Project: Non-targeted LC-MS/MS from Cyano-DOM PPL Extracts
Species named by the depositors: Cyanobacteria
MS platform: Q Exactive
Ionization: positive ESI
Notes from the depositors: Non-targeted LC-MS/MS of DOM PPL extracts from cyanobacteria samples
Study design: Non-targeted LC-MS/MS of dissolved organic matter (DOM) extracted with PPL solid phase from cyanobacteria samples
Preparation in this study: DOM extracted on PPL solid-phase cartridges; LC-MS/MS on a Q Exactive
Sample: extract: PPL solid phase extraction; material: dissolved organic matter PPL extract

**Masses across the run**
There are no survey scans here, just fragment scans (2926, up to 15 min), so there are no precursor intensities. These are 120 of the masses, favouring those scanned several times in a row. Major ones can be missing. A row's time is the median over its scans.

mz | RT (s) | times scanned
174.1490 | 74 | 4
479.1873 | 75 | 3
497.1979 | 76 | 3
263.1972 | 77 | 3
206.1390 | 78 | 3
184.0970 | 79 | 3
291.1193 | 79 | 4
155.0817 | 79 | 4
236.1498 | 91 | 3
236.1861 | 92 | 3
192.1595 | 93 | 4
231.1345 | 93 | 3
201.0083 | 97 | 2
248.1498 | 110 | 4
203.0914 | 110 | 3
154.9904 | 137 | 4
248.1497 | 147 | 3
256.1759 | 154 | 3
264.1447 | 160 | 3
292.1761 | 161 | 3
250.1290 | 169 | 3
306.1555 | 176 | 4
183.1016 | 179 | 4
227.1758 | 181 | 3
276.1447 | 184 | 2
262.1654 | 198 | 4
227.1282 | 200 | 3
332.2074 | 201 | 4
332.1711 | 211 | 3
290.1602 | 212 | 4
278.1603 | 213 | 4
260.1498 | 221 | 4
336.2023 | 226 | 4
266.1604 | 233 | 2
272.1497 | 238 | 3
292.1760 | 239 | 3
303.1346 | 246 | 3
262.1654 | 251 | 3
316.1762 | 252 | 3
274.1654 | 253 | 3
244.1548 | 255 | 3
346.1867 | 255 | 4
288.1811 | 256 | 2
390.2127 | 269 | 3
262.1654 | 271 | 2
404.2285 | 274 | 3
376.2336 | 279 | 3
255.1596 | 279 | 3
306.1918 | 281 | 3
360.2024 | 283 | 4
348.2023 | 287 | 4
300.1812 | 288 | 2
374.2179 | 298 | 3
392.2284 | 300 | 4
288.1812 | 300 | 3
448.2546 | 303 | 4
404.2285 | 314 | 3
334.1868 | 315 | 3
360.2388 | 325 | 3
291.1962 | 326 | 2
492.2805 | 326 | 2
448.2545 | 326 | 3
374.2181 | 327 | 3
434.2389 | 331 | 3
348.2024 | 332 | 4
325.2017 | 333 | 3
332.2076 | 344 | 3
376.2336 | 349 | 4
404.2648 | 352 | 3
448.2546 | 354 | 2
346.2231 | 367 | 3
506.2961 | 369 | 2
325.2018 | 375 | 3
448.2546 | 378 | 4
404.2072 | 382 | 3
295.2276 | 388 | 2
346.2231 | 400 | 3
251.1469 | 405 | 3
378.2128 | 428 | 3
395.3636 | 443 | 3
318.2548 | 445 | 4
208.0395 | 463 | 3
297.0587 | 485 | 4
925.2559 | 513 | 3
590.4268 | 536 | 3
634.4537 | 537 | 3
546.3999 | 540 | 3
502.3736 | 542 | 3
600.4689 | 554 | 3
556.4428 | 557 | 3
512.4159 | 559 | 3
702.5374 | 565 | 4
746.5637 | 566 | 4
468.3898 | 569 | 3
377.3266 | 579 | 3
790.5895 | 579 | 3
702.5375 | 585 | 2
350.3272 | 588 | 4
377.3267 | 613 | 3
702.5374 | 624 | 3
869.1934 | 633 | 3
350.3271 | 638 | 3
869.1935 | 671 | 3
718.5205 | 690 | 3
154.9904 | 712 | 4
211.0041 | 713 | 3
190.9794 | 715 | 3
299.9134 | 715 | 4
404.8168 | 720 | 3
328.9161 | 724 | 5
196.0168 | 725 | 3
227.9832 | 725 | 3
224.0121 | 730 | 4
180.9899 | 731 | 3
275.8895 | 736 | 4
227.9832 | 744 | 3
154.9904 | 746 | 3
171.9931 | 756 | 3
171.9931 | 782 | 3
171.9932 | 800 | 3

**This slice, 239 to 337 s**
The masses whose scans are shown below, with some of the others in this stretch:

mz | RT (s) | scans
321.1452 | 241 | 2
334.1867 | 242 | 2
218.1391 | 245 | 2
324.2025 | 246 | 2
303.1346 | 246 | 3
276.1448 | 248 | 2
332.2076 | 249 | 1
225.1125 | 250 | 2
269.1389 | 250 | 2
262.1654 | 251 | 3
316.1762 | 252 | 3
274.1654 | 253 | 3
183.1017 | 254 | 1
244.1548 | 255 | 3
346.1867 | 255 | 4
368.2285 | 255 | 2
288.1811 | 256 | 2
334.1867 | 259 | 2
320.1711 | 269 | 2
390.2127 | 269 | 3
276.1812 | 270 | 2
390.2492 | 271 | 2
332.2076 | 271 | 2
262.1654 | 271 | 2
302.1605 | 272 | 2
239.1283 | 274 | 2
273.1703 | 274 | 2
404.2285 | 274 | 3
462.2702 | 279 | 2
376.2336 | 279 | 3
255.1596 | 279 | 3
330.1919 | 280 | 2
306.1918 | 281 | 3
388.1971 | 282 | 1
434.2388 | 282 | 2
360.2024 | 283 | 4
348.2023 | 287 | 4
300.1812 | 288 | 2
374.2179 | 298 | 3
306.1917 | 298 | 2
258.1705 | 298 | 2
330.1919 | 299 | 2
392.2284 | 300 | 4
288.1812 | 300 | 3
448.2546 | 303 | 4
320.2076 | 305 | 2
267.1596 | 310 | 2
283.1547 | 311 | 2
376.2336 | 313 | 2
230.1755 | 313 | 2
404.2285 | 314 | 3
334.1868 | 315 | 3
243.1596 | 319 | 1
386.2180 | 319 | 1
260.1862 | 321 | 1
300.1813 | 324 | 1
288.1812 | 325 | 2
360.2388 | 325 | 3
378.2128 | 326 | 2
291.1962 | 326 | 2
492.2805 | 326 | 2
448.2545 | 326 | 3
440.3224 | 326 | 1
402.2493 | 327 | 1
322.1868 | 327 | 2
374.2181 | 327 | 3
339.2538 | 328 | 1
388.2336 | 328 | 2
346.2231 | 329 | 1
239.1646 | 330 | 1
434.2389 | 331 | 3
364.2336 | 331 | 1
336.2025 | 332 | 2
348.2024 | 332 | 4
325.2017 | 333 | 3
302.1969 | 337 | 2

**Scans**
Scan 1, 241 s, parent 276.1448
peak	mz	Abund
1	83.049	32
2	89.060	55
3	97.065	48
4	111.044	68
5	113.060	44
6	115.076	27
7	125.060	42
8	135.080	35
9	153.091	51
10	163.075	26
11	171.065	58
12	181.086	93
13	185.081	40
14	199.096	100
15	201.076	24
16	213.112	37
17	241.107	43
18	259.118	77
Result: Ion formula C12H22NO6+; adduct and structure open. (p = 1.00).
Peak assignments:
259.118 = C12H19O6+ (loss of NH3)
241.107 = C12H17O5+ (loss of H2O + NH3)
213.112 = C11H17O4+ (loss of CH5NO2)
201.076 = C9H13O5+ (loss of C3H9NO)
199.096 = C10H15O4+ (loss of C2H7NO2)
185.081 = C9H13O4+ (loss of C3H9NO2)
181.086 = C10H13O3+
171.065 = C8H11O4+
163.075 = C10H11O2+
153.091 = C9H13O2+
135.080 = C9H11O+
125.060 = C7H9O2+
115.076 = C6H11O2+
113.060 = C6H9O2+
111.044 = C6H7O2+
97.065 = C6H9O+
89.060 = C4H9O2+
83.049 = C5H7O+

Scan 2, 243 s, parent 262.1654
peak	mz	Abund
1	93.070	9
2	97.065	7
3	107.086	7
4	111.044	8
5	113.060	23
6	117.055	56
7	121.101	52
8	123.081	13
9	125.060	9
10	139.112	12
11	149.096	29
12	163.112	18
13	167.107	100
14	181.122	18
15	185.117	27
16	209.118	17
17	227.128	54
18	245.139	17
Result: Likely formula C12H20O5 ([M+NH4]+, ion C12H24NO5+). (p = 0.99).
Peak assignments:
245.139 = C12H21O5+ (loss of NH3)
227.128 = C12H19O4+ (loss of H2O + NH3)
209.118 = C12H17O3+ (loss of 2 H2O + NH3)
185.117 = C10H17O3+ (loss of C2H7NO2)
181.122 = C11H17O2+
167.107 = C10H15O2+
163.112 = C11H15O+
149.096 = C10H13O+
139.112 = C9H15O+
125.060 = C7H9O2+
121.101 = C9H13+
117.055 = C5H9O3+
113.060 = C6H9O2+
111.044 = C6H7O2+
107.086 = C8H11+
97.065 = C6H9O+
93.070 = C7H9+

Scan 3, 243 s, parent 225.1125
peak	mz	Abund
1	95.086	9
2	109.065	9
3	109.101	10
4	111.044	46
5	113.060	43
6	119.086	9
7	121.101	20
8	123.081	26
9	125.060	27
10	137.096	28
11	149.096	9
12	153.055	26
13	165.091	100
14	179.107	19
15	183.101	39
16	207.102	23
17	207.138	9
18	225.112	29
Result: Ion formula C12H17O4+; adduct and structure open. (p = 0.99).
Peak assignments:
225.112 = precursor
207.102 = C12H15O3+ (loss of H2O)
183.101 = C10H15O3+ (loss of C2H2O)
179.107 = C11H15O2+ (loss of CH2O2)
165.091 = C10H13O2+ (loss of C2H4O2)
153.055 = C8H9O3+ (loss of C4H8O)
149.096 = C10H13O+ (loss of C2H4O3)
137.096 = C9H13O+ (loss of C3H4O3)
125.060 = C7H9O2+
121.101 = C9H13+
119.086 = C9H11+
113.060 = C6H9O2+
111.044 = C6H7O2+
109.101 = C8H13+
109.065 = C7H9O+
95.086 = C7H11+

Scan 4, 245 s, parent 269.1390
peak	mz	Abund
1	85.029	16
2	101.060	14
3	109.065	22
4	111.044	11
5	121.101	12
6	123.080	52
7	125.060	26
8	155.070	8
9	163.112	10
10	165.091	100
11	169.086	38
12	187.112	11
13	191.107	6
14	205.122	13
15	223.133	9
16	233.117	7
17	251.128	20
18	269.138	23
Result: Ion formula C14H21O5+; adduct and structure open. (p = 0.99).
Peak assignments:
269.138 = precursor
251.128 = C14H19O4+ (loss of H2O)
233.117 = C14H17O3+ (loss of 2 H2O)
223.133 = C13H19O3+ (loss of CH2O2)
205.122 = C13H17O2+ (loss of CH2O2 + H2O)
191.107 = C12H15O2+ (loss of C2H6O3)
187.112 = C13H15O+
169.086 = C9H13O3+
165.091 = C10H13O2+
163.112 = C11H15O+
155.070 = C8H11O3+
125.060 = C7H9O2+
121.101 = C9H13+
111.044 = C6H7O2+
109.065 = C7H9O+
101.060 = C5H9O2+
85.029 = C4H5O2+

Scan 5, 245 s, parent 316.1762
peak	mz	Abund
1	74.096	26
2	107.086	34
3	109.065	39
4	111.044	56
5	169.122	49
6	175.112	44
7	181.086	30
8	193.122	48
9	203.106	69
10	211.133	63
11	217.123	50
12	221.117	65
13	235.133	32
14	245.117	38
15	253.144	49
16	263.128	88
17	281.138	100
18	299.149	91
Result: Ion formula C15H26NO6+; adduct and structure open. (p = 1.00).
Peak assignments:
299.149 = C15H23O6+ (loss of NH3)
281.138 = C15H21O5+ (loss of H2O + NH3)
263.128 = C15H19O4+ (loss of 2 H2O + NH3)
253.144 = C14H21O4+ (loss of CH5NO2)
245.117 = C15H17O3+
235.133 = C14H19O3+
221.117 = C13H17O3+
217.123 = C14H17O2+
211.133 = C12H19O3+
203.106 = C13H15O2+
193.122 = C12H17O2+
181.086 = C10H13O3+
175.112 = C12H15O+
169.122 = C10H17O2+
111.044 = C6H7O2+
109.065 = C7H9O+
107.086 = C8H11+

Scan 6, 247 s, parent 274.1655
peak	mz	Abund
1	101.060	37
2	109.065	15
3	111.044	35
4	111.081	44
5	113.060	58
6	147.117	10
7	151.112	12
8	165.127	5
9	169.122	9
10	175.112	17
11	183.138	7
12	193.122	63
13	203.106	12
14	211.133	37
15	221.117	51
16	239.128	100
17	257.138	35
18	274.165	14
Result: Ion formula C13H24NO5+; adduct and structure open. (p = 1.00).
Peak assignments:
274.165 = precursor
257.138 = C13H21O5+ (loss of NH3)
239.128 = C13H19O4+ (loss of H2O + NH3)
221.117 = C13H17O3+ (loss of 2 H2O + NH3)
211.133 = C12H19O3+ (loss of CH5NO2)
203.106 = C13H15O2+
193.122 = C12H17O2+
183.138 = C11H19O2+ (loss of C2H5NO3)
175.112 = C12H15O+
169.122 = C10H17O2+
165.127 = C11H17O+
151.112 = C10H15O+
147.117 = C11H15+
113.060 = C6H9O2+
111.081 = C7H11O+
111.044 = C6H7O2+
109.065 = C7H9O+
101.060 = C5H9O2+

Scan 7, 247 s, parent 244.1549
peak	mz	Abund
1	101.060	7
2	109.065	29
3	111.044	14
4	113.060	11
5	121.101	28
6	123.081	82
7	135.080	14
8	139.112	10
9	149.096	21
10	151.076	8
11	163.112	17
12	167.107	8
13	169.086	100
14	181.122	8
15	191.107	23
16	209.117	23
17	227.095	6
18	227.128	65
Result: Ion formula C12H22NO4+; adduct and structure open. (p = 1.00).
Peak assignments:
227.128 = C12H19O4+ (loss of NH3)
209.117 = C12H17O3+ (loss of H2O + NH3)
191.107 = C12H15O2+ (loss of 2 H2O + NH3)
181.122 = C11H17O2+ (loss of CH5NO2)
169.086 = C9H13O3+ (loss of C3H9NO)
167.107 = C10H15O2+ (loss of C2H7NO2)
163.112 = C11H15O+
151.076 = C9H11O2+
149.096 = C10H13O+
139.112 = C9H15O+
135.080 = C9H11O+
121.101 = C9H13+
113.060 = C6H9O2+
111.044 = C6H7O2+
109.065 = C7H9O+
101.060 = C5H9O2+

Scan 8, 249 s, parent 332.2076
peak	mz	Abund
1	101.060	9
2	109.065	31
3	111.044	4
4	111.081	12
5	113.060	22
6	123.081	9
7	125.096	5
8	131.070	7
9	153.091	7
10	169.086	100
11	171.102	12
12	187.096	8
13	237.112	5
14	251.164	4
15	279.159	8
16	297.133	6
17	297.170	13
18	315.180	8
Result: Likely formula C16H26O6 ([M+NH4]+, ion C16H30NO6+). (p = 0.98).
Peak assignments:
315.180 = C16H27O6+ (loss of NH3)
297.170 = C16H25O5+ (loss of H2O + NH3)
279.159 = C16H23O4+ (loss of 2 H2O + NH3)
251.164 = C15H23O3+
237.112 = C13H17O4+
187.096 = C9H15O4+
171.102 = C9H15O3+
169.086 = C9H13O3+
153.091 = C9H13O2+
131.070 = C6H11O3+
125.096 = C8H13O+
113.060 = C6H9O2+
111.081 = C7H11O+
111.044 = C6H7O2+
109.065 = C7H9O+
101.060 = C5H9O2+

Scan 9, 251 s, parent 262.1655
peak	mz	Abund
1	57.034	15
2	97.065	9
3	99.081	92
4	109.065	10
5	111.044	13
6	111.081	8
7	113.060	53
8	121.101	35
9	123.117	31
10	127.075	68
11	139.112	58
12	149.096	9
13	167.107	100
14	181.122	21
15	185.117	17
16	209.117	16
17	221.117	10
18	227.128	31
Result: Likely formula C12H20O5 ([M+NH4]+, ion C12H24NO5+). (p = 0.98).
Peak assignments:
227.128 = C12H19O4+ (loss of H2O + NH3)
209.117 = C12H17O3+ (loss of 2 H2O + NH3)
185.117 = C10H17O3+ (loss of C2H7NO2)
181.122 = C11H17O2+
167.107 = C10H15O2+
149.096 = C10H13O+
139.112 = C9H15O+
127.075 = C7H11O2+
123.117 = C9H15+
121.101 = C9H13+
113.060 = C6H9O2+
111.081 = C7H11O+
111.044 = C6H7O2+
109.065 = C7H9O+
99.081 = C6H11O+
97.065 = C6H9O+
57.034 = C3H5O+

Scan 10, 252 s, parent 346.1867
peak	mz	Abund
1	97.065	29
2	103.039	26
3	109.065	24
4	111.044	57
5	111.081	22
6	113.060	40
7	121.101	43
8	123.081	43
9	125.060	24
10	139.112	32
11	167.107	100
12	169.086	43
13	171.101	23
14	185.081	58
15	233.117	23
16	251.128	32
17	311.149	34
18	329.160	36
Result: Ion formula C16H28NO7+; adduct and structure open. (p = 1.00).
Peak assignments:
329.160 = C16H25O7+ (loss of NH3)
311.149 = C16H23O6+ (loss of H2O + NH3)
251.128 = C14H19O4+
233.117 = C14H17O3+
185.081 = C9H13O4+
171.101 = C9H15O3+
169.086 = C9H13O3+
167.107 = C10H15O2+
139.112 = C9H15O+
125.060 = C7H9O2+
121.101 = C9H13+
113.060 = C6H9O2+
111.081 = C7H11O+
111.044 = C6H7O2+
109.065 = C7H9O+
103.039 = C4H7O3+
97.065 = C6H9O+

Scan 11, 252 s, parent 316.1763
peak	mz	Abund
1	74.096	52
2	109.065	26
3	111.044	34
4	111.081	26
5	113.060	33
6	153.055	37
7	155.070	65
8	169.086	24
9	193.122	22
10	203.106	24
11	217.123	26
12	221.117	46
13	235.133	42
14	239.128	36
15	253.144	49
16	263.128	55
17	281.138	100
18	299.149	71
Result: Ion formula C15H26NO6+; adduct and structure open. (p = 1.00).
Peak assignments:
299.149 = C15H23O6+ (loss of NH3)
281.138 = C15H21O5+ (loss of H2O + NH3)
263.128 = C15H19O4+ (loss of 2 H2O + NH3)
253.144 = C14H21O4+ (loss of CH5NO2)
239.128 = C13H19O4+ (loss of C2H7NO2)
235.133 = C14H19O3+
221.117 = C13H17O3+
217.123 = C14H17O2+
203.106 = C13H15O2+
193.122 = C12H17O2+
169.086 = C9H13O3+
155.070 = C8H11O3+
153.055 = C8H9O3+
113.060 = C6H9O2+
111.081 = C7H11O+
111.044 = C6H7O2+
109.065 = C7H9O+

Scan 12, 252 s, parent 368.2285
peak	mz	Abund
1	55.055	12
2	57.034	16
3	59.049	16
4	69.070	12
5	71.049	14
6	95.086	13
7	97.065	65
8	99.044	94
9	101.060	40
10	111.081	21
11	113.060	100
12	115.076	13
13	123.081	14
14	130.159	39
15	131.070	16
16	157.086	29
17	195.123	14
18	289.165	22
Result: Ion formula C16H34NO8+; adduct and structure open. (p = 0.97).
Peak assignments:
289.165 = C14H25O6+
195.123 = C8H19O5+
157.086 = C8H13O3+
131.070 = C6H11O3+
115.076 = C6H11O2+
113.060 = C6H9O2+
111.081 = C7H11O+
101.060 = C5H9O2+
99.044 = C5H7O2+
97.065 = C6H9O+
95.086 = C7H11+
71.049 = C4H7O+
69.070 = C5H9+
59.049 = C3H7O+
57.034 = C3H5O+
55.055 = C4H7+

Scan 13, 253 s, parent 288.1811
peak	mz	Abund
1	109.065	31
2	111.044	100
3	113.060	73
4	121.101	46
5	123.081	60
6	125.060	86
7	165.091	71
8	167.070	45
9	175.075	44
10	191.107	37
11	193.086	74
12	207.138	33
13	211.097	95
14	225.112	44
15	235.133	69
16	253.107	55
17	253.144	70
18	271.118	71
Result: Likely formula C14H22O5 ([M+NH4]+, ion C14H26NO5+). (p = 0.95).
Peak assignments:
253.144 = C14H21O4+ (loss of H2O + NH3)
235.133 = C14H19O3+ (loss of 2 H2O + NH3)
225.112 = C12H17O4+
211.097 = C11H15O4+
207.138 = C13H19O2+
193.086 = C11H13O3+
191.107 = C12H15O2+
175.075 = C11H11O2+
125.060 = C7H9O2+
121.101 = C9H13+
113.060 = C6H9O2+
111.044 = C6H7O2+
109.065 = C7H9O+

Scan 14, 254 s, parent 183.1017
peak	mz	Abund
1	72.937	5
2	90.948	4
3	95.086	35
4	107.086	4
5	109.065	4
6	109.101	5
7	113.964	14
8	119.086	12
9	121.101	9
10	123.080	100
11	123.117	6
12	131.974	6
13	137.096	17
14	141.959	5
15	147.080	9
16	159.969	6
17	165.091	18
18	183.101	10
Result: Ion formula C10H15O3+; adduct and structure open. (p = 1.00).
Peak assignments:
183.101 = precursor
165.091 = C10H13O2+ (loss of H2O)
147.080 = C10H11O+ (loss of 2 H2O)
137.096 = C9H13O+ (loss of CH2O2)
121.101 = C9H13+ (loss of CH2O3)
119.086 = C9H11+ (loss of CH2O2 + H2O)
109.101 = C8H13+ (loss of C2H2O3)
95.086 = C7H11+ (loss of C3H4O3)

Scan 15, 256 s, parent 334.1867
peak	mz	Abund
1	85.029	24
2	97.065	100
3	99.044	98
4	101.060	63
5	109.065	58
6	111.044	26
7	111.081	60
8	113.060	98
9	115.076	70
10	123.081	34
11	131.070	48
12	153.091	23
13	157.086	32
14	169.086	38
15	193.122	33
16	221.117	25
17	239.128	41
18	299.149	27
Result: Likely formula C15H24O7 ([M+NH4]+, ion C15H28NO7+). (p = 0.94).
Peak assignments:
299.149 = C15H23O6+ (loss of H2O + NH3)
239.128 = C13H19O4+
221.117 = C13H17O3+
193.122 = C12H17O2+
169.086 = C9H13O3+
157.086 = C8H13O3+
153.091 = C9H13O2+
131.070 = C6H11O3+
115.076 = C6H11O2+
113.060 = C6H9O2+
111.081 = C7H11O+
111.044 = C6H7O2+
109.065 = C7H9O+
101.060 = C5H9O2+
99.044 = C5H7O2+
97.065 = C6H9O+
85.029 = C4H5O2+

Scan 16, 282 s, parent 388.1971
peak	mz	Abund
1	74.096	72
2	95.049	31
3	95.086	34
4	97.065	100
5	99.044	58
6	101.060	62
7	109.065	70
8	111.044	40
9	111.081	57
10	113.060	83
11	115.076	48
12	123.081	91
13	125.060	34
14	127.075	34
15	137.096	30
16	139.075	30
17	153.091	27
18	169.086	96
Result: Best ion formula, uncertain: C18H30NO8+. (p = 0.65).
Peak assignments:
169.086 = C9H13O3+
153.091 = C9H13O2+
139.075 = C8H11O2+
137.096 = C9H13O+
127.075 = C7H11O2+
125.060 = C7H9O2+
115.076 = C6H11O2+
113.060 = C6H9O2+
111.081 = C7H11O+
111.044 = C6H7O2+
109.065 = C7H9O+
101.060 = C5H9O2+
99.044 = C5H7O2+
97.065 = C6H9O+
95.086 = C7H11+
95.049 = C6H7O+

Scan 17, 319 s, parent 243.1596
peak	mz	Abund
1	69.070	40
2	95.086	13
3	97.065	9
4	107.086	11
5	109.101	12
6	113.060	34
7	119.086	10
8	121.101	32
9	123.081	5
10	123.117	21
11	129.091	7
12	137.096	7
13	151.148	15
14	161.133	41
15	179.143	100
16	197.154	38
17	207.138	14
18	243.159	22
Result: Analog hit: FA 12:2;O2 | [M+H]+ | delta +14.0157 | +CH2. 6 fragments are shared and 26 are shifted. Formula C13H22O4, [M+H]+. The link is tentative.
Peak assignments:
243.159 = precursor
207.138 = C13H19O2+ (loss of 2 H2O)
197.154 = C12H21O2+ (loss of CH2O2)
179.143 = C12H19O+ (loss of CH2O2 + H2O)
161.133 = C12H17+
151.148 = C11H19+ (loss of C2H4O4)
137.096 = C9H13O+
123.117 = C9H15+
121.101 = C9H13+
119.086 = C9H11+
113.060 = C6H9O2+
109.101 = C8H13+
107.086 = C8H11+
97.065 = C6H9O+
95.086 = C7H11+
69.070 = C5H9+

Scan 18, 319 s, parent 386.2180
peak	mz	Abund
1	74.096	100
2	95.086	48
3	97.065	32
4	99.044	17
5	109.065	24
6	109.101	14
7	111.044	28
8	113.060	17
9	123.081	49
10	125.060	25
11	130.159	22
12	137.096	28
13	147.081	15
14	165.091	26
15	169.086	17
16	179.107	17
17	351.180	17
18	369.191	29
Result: Ion formula C19H32NO7+; adduct and structure open. (p = 0.98).
Peak assignments:
369.191 = C19H29O7+ (loss of NH3)
351.180 = C19H27O6+ (loss of H2O + NH3)
179.107 = C11H15O2+
169.086 = C9H13O3+
165.091 = C10H13O2+
147.081 = C10H11O+
137.096 = C9H13O+
125.060 = C7H9O2+
113.060 = C6H9O2+
111.044 = C6H7O2+
109.101 = C8H13+
109.065 = C7H9O+
99.044 = C5H7O2+
97.065 = C6H9O+
95.086 = C7H11+

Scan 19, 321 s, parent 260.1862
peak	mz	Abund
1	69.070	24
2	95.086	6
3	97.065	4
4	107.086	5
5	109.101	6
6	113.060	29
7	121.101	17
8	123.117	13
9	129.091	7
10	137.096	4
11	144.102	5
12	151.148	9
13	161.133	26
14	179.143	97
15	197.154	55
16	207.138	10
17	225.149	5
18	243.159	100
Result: Elutes with scan 17, and the two masses fit one molecule, C13H22O4, as [M+H]+ there and [M+NH4]+ here. The ion is then C13H26NO4+.
Peak assignments:
243.159 = C13H23O4+ (loss of NH3)
225.149 = C13H21O3+ (loss of H2O + NH3)
207.138 = C13H19O2+ (loss of 2 H2O + NH3)
197.154 = C12H21O2+ (loss of CH5NO2)
179.143 = C12H19O+
161.133 = C12H17+
151.148 = C11H19+
137.096 = C9H13O+
129.091 = C7H13O2+
123.117 = C9H15+
121.101 = C9H13+
113.060 = C6H9O2+
109.101 = C8H13+
107.086 = C8H11+
97.065 = C6H9O+
95.086 = C7H11+
69.070 = C5H9+

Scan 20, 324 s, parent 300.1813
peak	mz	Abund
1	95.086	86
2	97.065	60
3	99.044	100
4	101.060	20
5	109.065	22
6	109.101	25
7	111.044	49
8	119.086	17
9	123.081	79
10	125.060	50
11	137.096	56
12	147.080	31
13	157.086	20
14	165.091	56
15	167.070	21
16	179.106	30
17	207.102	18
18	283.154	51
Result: Likely formula C15H22O5 ([M+NH4]+, ion C15H26NO5+). (p = 0.92).
Peak assignments:
283.154 = C15H23O5+ (loss of NH3)
207.102 = C12H15O3+
179.106 = C11H15O2+
167.070 = C9H11O3+
165.091 = C10H13O2+
157.086 = C8H13O3+
147.080 = C10H11O+
137.096 = C9H13O+
125.060 = C7H9O2+
119.086 = C9H11+
111.044 = C6H7O2+
109.101 = C8H13+
109.065 = C7H9O+
101.060 = C5H9O2+
99.044 = C5H7O2+
97.065 = C6H9O+
95.086 = C7H11+

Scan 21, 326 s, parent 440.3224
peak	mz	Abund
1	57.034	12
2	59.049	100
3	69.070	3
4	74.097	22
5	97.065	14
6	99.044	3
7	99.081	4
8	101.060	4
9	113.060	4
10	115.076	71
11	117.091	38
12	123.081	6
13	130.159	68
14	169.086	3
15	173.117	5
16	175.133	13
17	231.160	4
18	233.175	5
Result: Ion formula C21H46NO8+; adduct and structure open. (p = 1.00).
Peak assignments:
233.175 = C12H25O4+
231.160 = C12H23O4+
175.133 = C9H19O3+
173.117 = C9H17O3+
117.091 = C6H13O2+
115.076 = C6H11O2+
97.065 = C6H9O+
59.049 = C3H7O+
57.034 = C3H5O+

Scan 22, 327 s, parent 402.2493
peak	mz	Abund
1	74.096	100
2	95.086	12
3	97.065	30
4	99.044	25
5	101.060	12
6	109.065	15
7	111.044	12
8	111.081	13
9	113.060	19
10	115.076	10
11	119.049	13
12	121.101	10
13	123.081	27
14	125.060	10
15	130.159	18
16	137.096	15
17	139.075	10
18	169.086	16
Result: Best ion formula, uncertain: C20H36NO7+. (p = 0.80).
Peak assignments:
169.086 = C9H13O3+
139.075 = C8H11O2+
137.096 = C9H13O+
125.060 = C7H9O2+
121.101 = C9H13+
119.049 = C8H7O+
115.076 = C6H11O2+
113.060 = C6H9O2+
111.081 = C7H11O+
111.044 = C6H7O2+
109.065 = C7H9O+
101.060 = C5H9O2+
99.044 = C5H7O2+
97.065 = C6H9O+
95.086 = C7H11+

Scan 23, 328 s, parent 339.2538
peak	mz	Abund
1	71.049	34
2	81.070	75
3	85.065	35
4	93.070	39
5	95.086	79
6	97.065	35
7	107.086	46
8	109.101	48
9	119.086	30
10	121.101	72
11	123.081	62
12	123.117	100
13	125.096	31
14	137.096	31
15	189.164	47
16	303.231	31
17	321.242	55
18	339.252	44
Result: Likely formula C20H34O4 ([M+H]+, ion C20H35O4+). (p = 0.74).
Peak assignments:
339.252 = precursor
321.242 = C20H33O3+ (loss of H2O)
303.231 = C20H31O2+ (loss of 2 H2O)
189.164 = C14H21+
137.096 = C9H13O+
125.096 = C8H13O+
123.117 = C9H15+
121.101 = C9H13+
119.086 = C9H11+
109.101 = C8H13+
107.086 = C8H11+
97.065 = C6H9O+
95.086 = C7H11+
93.070 = C7H9+
85.065 = C5H9O+
81.070 = C6H9+
71.049 = C4H7O+

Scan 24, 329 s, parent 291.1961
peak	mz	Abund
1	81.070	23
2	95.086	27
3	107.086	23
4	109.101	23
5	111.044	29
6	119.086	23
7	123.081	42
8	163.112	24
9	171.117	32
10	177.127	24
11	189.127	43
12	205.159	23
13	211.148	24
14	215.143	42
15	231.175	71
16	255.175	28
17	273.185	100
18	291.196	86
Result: Ion formula C18H27O3+; adduct and structure open. (p = 1.00).
Peak assignments:
291.196 = precursor
273.185 = C18H25O2+ (loss of H2O)
255.175 = C18H23O+ (loss of 2 H2O)
231.175 = C16H23O+ (loss of C2H4O2)
215.143 = C15H19O+ (loss of C3H8O2)
211.148 = C16H19+
205.159 = C14H21O+ (loss of C4H6O2)
189.127 = C13H17O+
177.127 = C12H17O+
171.117 = C13H15+
163.112 = C11H15O+
119.086 = C9H11+
111.044 = C6H7O2+
109.101 = C8H13+
107.086 = C8H11+
95.086 = C7H11+
81.070 = C6H9+

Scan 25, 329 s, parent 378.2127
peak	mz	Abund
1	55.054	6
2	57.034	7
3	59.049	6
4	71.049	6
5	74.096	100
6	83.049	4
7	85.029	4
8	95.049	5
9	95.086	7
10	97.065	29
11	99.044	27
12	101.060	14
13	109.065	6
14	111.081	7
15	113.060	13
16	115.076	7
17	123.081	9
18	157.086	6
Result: Ion formula C17H32NO8+; adduct and structure open. (p = 0.91).
Peak assignments:
157.086 = C8H13O3+
115.076 = C6H11O2+
113.060 = C6H9O2+
111.081 = C7H11O+
109.065 = C7H9O+
101.060 = C5H9O2+
99.044 = C5H7O2+
97.065 = C6H9O+
95.086 = C7H11+
95.049 = C6H7O+
85.029 = C4H5O2+
83.049 = C5H7O+
71.049 = C4H7O+
59.049 = C3H7O+
57.034 = C3H5O+
55.054 = C4H7+

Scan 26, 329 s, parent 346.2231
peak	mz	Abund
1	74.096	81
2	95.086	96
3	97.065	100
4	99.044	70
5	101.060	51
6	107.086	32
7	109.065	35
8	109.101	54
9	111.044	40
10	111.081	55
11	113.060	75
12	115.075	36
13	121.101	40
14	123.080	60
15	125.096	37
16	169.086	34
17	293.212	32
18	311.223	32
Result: Ion formula C17H32NO6+; adduct and structure open. (p = 0.95).
Peak assignments:
169.086 = C9H13O3+
125.096 = C8H13O+
121.101 = C9H13+
115.075 = C6H11O2+
113.060 = C6H9O2+
111.081 = C7H11O+
111.044 = C6H7O2+
109.101 = C8H13+
109.065 = C7H9O+
107.086 = C8H11+
101.060 = C5H9O2+
99.044 = C5H7O2+
97.065 = C6H9O+
95.086 = C7H11+

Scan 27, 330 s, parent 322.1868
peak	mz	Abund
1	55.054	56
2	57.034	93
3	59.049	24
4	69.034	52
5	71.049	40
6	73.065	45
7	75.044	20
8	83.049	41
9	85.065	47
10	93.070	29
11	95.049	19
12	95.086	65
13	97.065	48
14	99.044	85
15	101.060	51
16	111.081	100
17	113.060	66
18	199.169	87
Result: Likely formula C14H24O7 ([M+NH4]+, ion C14H28NO7+). (p = 0.94).
Structure candidates for C14H24O7 [M+NH4]+, most likely first:
OCC(COCC1CO1)(COCC1CO1)COCC1CO1: 7%
1,2,4-tris(oxiran-2-ylmethoxy)pentan-3-ol, CC(OCC1CO1)C(O)C(COCC1CO1)OCC1CO1: 3%
something else: 90%
Peak assignments:
199.169 = C12H23O2+
113.060 = C6H9O2+
111.081 = C7H11O+
101.060 = C5H9O2+
99.044 = C5H7O2+
97.065 = C6H9O+
95.086 = C7H11+
95.049 = C6H7O+
93.070 = C7H9+
85.065 = C5H9O+
83.049 = C5H7O+
75.044 = C3H7O2+
73.065 = C4H9O+
71.049 = C4H7O+
69.034 = C4H5O+
59.049 = C3H7O+
57.034 = C3H5O+
55.054 = C4H7+

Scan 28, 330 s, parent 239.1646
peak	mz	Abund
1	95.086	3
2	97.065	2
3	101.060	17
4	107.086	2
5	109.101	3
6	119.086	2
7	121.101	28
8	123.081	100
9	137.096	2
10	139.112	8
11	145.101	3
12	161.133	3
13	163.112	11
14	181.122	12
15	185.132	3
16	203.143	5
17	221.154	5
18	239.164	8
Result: Ion formula C14H23O3+; adduct and structure open. (p = 0.97).
Peak assignments:
239.164 = precursor
221.154 = C14H21O2+ (loss of H2O)
203.143 = C14H19O+ (loss of 2 H2O)
181.122 = C11H17O2+ (loss of C3H6O)
163.112 = C11H15O+ (loss of C3H8O2)
139.112 = C9H15O+
121.101 = C9H13+
101.060 = C5H9O2+

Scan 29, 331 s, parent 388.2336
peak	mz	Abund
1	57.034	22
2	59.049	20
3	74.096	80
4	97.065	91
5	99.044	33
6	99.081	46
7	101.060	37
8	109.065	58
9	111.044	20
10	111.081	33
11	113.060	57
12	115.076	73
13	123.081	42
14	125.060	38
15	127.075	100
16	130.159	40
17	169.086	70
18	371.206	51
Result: Ion formula C19H34NO7+; adduct and structure open. (p = 0.98).
Peak assignments:
371.206 = C19H31O7+ (loss of NH3)
169.086 = C9H13O3+
127.075 = C7H11O2+
125.060 = C7H9O2+
115.076 = C6H11O2+
113.060 = C6H9O2+
111.081 = C7H11O+
111.044 = C6H7O2+
109.065 = C7H9O+
101.060 = C5H9O2+
99.081 = C6H11O+
99.044 = C5H7O2+
97.065 = C6H9O+
59.049 = C3H7O+
57.034 = C3H5O+

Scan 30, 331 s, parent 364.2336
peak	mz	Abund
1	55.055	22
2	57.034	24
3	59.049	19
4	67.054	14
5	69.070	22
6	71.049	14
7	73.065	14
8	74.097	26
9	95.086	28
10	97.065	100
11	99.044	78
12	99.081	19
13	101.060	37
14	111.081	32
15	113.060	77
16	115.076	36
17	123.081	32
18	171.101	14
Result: Ion formula C17H34NO7+; adduct and structure open. (p = 0.99).
Peak assignments:
171.101 = C9H15O3+
115.076 = C6H11O2+
113.060 = C6H9O2+
111.081 = C7H11O+
101.060 = C5H9O2+
99.081 = C6H11O+
99.044 = C5H7O2+
97.065 = C6H9O+
95.086 = C7H11+
73.065 = C4H9O+
71.049 = C4H7O+
69.070 = C5H9+
67.054 = C5H7+
59.049 = C3H7O+
57.034 = C3H5O+
55.055 = C4H7+

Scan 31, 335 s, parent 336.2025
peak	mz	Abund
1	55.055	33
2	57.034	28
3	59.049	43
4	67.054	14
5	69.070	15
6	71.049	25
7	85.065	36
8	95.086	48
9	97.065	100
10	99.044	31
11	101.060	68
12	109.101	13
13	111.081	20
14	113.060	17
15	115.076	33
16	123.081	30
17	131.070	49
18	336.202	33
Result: Likely formula C15H26O7 ([M+NH4]+, ion C15H30NO7+). (p = 0.84).
Peak assignments:
336.202 = precursor
131.070 = C6H11O3+
115.076 = C6H11O2+
113.060 = C6H9O2+
111.081 = C7H11O+
109.101 = C8H13+
101.060 = C5H9O2+
99.044 = C5H7O2+
97.065 = C6H9O+
95.086 = C7H11+
85.065 = C5H9O+
71.049 = C4H7O+
69.070 = C5H9+
67.054 = C5H7+
59.049 = C3H7O+
57.034 = C3H5O+
55.055 = C4H7+

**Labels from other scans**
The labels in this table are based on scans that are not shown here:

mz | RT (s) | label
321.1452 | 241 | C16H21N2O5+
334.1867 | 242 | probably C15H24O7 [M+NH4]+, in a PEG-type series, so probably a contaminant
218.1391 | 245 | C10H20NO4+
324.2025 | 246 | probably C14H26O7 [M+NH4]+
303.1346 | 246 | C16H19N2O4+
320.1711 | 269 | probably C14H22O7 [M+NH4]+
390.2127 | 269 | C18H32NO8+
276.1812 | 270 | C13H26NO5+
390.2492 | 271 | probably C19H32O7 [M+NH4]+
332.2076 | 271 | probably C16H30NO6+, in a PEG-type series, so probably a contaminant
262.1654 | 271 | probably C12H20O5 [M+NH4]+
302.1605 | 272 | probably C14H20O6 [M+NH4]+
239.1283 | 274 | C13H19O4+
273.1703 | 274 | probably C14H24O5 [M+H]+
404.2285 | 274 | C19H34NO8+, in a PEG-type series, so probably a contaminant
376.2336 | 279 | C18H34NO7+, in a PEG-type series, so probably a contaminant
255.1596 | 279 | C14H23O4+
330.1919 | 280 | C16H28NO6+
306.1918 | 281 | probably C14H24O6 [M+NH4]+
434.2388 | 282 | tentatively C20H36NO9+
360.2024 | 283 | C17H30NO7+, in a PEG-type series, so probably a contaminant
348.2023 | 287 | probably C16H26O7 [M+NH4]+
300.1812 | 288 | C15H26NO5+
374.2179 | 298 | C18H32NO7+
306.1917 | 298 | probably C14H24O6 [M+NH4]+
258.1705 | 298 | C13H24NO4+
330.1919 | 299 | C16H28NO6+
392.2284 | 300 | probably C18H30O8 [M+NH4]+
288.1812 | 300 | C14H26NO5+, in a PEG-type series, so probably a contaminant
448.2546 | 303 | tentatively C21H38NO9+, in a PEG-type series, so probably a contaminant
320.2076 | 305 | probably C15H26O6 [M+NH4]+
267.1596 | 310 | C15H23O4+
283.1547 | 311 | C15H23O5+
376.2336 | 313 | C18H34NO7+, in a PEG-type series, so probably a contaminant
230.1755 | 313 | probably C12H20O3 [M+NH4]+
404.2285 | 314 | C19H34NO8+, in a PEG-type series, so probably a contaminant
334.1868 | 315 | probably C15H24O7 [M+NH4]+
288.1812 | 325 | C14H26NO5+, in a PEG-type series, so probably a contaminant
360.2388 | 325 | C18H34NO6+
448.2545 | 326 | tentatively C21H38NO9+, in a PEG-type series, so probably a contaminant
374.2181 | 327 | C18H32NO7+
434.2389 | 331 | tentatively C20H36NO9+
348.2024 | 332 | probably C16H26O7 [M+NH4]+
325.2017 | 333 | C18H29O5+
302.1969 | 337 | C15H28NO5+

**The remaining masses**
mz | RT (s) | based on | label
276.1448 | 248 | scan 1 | C12H22NO6+
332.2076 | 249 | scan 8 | probably C16H26O6 [M+NH4]+, in a PEG-type series, so probably a contaminant
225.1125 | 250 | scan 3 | C12H17O4+
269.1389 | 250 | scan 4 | C14H21O5+
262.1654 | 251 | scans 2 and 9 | probably C12H20O5 [M+NH4]+
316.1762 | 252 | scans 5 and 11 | C15H26NO6+, in a PEG-type series, so probably a contaminant
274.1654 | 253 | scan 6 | C13H24NO5+
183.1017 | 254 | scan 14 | C10H15O3+
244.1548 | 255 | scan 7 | C12H22NO4+, in a PEG-type series, so probably a contaminant
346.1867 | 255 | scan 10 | C16H28NO7+
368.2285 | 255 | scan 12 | C16H34NO8+
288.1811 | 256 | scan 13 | probably C14H22O5 [M+NH4]+, in a PEG-type series, so probably a contaminant
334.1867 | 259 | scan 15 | probably C15H24O7 [M+NH4]+, in a PEG-type series, so probably a contaminant
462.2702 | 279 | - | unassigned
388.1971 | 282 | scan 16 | tentatively C18H30NO8+
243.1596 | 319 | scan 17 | probably C13H22O4 [M+H]+
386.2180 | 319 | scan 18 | C19H32NO7+
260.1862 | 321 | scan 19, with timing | probably [M+NH4]+ of the molecule that gives 243.1596 (C13H22O4)
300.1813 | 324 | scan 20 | probably C15H22O5 [M+NH4]+
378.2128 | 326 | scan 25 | C17H32NO8+
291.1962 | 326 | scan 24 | C18H27O3+
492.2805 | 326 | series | likely a PEG-type polymer or detergent, one of a series 44.026 Da apart in neutral mass
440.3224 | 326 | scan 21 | C21H46NO8+
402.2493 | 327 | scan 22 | tentatively C20H36NO7+
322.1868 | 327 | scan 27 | probably C14H24O7 [M+NH4]+
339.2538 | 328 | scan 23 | probably C20H34O4 [M+H]+
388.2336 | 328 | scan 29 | C19H34NO7+
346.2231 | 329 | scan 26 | C17H32NO6+
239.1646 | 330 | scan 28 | C14H23O3+
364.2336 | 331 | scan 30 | C17H34NO7+
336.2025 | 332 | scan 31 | probably C15H26O7 [M+NH4]+

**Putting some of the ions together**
- At 319 s, 2 masses probably come from one molecule, C13H22O4: 243.1596 [M+H]+ and 260.1862 [M+NH4]+.